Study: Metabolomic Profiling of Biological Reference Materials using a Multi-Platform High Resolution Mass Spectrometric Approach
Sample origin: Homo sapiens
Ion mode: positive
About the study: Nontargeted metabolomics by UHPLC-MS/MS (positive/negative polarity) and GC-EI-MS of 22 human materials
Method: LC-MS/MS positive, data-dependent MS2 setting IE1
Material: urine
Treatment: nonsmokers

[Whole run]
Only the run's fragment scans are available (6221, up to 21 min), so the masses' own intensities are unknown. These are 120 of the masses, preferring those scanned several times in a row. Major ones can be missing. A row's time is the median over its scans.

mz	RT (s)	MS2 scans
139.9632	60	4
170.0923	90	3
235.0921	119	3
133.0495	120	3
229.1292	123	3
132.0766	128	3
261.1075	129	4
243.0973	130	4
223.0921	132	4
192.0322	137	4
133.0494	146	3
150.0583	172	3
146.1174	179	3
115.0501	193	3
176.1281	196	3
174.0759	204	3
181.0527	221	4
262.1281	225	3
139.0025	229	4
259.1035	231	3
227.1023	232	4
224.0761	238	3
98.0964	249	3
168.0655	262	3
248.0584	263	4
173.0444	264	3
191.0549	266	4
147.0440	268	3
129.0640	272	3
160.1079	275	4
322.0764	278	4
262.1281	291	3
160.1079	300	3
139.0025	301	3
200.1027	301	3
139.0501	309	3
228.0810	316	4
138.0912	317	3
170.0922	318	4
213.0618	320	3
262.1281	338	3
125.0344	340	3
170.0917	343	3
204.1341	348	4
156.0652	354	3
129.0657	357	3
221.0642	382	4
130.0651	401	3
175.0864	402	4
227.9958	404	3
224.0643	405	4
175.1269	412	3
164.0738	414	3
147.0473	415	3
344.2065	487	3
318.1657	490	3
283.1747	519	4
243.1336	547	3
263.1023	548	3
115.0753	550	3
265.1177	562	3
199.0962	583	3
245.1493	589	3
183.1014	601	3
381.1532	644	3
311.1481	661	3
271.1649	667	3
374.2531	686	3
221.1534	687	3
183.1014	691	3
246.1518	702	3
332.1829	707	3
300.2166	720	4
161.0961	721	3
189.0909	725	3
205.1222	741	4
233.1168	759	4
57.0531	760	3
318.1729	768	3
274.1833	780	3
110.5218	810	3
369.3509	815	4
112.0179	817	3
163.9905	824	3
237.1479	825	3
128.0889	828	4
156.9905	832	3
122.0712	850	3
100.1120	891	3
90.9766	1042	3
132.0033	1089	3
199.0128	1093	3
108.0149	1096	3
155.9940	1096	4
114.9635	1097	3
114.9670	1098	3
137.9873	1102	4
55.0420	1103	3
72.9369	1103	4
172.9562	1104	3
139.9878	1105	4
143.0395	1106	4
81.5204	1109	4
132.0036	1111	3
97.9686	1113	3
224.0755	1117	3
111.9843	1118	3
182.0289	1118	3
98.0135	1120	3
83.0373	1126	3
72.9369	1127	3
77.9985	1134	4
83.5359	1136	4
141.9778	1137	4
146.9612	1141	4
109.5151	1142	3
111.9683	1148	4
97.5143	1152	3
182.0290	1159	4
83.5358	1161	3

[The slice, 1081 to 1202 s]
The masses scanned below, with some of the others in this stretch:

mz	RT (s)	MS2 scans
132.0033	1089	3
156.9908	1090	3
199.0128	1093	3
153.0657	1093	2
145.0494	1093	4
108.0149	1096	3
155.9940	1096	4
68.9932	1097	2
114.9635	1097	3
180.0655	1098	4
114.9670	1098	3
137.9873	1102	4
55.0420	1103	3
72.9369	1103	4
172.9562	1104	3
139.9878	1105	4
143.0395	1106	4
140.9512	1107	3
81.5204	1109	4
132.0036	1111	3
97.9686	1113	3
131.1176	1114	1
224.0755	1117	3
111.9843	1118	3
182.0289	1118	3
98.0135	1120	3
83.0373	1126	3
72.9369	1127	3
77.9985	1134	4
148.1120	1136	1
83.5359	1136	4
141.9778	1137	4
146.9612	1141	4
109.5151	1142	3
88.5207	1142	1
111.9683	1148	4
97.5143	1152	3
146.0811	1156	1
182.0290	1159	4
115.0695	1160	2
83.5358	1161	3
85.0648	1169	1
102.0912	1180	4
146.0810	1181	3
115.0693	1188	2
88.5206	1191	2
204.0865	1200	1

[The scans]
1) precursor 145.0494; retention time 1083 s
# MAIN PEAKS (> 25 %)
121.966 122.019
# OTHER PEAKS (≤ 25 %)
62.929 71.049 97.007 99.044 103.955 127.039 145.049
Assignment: The ion is C6H9O4+. Much of the strong signal is not assigned to this ion.

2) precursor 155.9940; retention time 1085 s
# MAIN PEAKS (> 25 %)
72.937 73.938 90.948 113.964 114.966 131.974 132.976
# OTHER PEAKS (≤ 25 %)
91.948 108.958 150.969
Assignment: Likely inorganic or metal-containing ion. Confidence 0.80.

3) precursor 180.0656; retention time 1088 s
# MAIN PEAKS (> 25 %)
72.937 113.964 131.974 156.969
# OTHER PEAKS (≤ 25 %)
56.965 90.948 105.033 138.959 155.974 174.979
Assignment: Likely inorganic or metal-containing ion. Confidence 0.80.

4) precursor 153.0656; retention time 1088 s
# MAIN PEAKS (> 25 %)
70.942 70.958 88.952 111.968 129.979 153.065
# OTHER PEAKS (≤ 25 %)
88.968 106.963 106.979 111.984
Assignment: Tentative composition C7H9N2O2+. The call may need more than this one scan. Much of the strong signal is not assigned to this ion.

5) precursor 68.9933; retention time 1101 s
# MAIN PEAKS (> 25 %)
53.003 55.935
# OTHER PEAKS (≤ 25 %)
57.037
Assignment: Likely inorganic or metal-containing ion. A better scan would help confirm this. Confidence 0.78.

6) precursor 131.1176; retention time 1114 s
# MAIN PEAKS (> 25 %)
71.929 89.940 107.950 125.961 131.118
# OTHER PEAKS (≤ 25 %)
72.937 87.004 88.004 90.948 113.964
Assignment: The ion is C6H15N2O+. Much of the strong signal is not assigned to this ion.

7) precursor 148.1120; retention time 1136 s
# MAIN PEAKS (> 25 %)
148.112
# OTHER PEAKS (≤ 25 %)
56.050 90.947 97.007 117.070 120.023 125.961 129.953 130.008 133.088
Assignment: Tentative composition C10H14N+.

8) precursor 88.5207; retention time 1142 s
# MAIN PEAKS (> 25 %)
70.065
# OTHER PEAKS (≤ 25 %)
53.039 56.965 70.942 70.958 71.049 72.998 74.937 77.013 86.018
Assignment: Unassigned.

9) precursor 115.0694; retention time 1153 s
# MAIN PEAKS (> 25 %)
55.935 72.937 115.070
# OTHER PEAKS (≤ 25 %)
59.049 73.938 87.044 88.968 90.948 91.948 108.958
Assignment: Unknown.

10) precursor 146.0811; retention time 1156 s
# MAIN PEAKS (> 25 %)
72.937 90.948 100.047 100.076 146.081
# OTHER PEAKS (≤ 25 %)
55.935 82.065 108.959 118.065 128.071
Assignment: Ion C6H12NO3+, likely [M+H]+ of C6H11NO3; structure open.

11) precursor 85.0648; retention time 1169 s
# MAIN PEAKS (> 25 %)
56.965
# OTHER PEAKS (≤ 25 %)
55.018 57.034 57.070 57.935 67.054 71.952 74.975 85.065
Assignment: Ion C5H9O+, likely [M+H]+ of C5H8O; structure open.

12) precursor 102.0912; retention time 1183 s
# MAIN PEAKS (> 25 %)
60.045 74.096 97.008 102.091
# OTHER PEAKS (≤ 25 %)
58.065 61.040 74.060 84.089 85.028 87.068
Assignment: The ion is C5H12NO+. Confidence 1.00.
Assigned peaks:
- 102.091 precursor
- 74.096 C4H12N+ (CO lost)
- 74.060 C3H8NO+ (C2H4 lost)
- 60.045 C2H6NO+ (C3H6 lost)
- 58.065 C3H8N+ (C2H4O lost)

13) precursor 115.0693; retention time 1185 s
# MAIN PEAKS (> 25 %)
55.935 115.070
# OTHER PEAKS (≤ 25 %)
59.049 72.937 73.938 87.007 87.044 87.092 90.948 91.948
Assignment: No confident match or formula.

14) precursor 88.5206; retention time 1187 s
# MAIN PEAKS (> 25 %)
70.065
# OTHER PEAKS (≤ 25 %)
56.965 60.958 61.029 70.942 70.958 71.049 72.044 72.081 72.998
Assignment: Unknown.

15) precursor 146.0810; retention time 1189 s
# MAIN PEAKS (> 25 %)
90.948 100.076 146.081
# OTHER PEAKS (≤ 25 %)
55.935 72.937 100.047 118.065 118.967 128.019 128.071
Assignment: Ion C6H12NO3+, likely [M+H]+ of C6H11NO3; structure open.

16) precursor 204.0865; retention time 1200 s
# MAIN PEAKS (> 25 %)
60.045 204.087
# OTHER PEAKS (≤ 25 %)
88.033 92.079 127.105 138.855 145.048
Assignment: Tentative composition C8H14NO5+. Confidence 0.89.
Assigned peaks:
- 204.087 precursor
- 145.048 C6H9O4+ (C2H5NO lost)
- 60.045 C2H6NO+

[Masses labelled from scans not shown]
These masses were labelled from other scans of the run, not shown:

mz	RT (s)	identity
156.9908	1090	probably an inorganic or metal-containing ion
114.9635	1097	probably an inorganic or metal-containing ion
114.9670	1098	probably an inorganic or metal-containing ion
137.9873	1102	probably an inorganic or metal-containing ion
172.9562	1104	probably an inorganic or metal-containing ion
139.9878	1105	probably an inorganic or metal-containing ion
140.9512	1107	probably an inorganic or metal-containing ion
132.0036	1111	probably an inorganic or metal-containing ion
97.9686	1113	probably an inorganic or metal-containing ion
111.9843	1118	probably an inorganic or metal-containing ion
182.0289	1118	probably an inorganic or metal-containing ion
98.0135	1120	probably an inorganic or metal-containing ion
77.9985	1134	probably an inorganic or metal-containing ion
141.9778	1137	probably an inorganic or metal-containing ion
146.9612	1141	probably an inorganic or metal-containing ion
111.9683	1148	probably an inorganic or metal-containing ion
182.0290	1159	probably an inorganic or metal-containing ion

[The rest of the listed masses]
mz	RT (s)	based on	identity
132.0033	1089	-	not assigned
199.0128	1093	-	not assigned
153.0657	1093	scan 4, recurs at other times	tentatively C7H9N2O2+ (the spectrum may be mixed) (perhaps background, or a peak's tail)
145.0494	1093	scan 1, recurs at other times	probably C6H9O4+ (the spectrum may be mixed) (perhaps background, or a peak's tail)
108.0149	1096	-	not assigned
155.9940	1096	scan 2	probably an inorganic or metal-containing ion
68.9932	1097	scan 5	probably an inorganic or metal-containing ion
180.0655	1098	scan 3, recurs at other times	probably an inorganic or metal-containing ion (perhaps background, or a peak's tail)
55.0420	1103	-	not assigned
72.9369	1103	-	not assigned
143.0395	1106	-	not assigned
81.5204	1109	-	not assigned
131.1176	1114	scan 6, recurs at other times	probably C6H15N2O+ (the spectrum may be mixed) (perhaps background, or a peak's tail)
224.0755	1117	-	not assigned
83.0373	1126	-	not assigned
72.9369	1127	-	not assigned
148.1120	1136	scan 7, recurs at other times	tentatively C10H14N+ (perhaps background, or a peak's tail)
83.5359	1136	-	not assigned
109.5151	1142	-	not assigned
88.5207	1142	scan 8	not assigned
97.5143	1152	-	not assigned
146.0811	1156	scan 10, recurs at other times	probably C6H11NO3 [M+H]+ (perhaps background, or a peak's tail)
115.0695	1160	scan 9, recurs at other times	not assigned (perhaps background, or a peak's tail)
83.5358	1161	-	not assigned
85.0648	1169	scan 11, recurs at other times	probably C5H8O [M+H]+ (perhaps background, or a peak's tail)
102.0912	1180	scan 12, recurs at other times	C5H12NO+ (perhaps background, or a peak's tail)
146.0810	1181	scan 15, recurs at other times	probably C6H11NO3 [M+H]+ (perhaps background, or a peak's tail)
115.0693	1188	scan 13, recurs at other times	not assigned (perhaps background, or a peak's tail)
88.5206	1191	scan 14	not assigned
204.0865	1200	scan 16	tentatively C8H14NO5+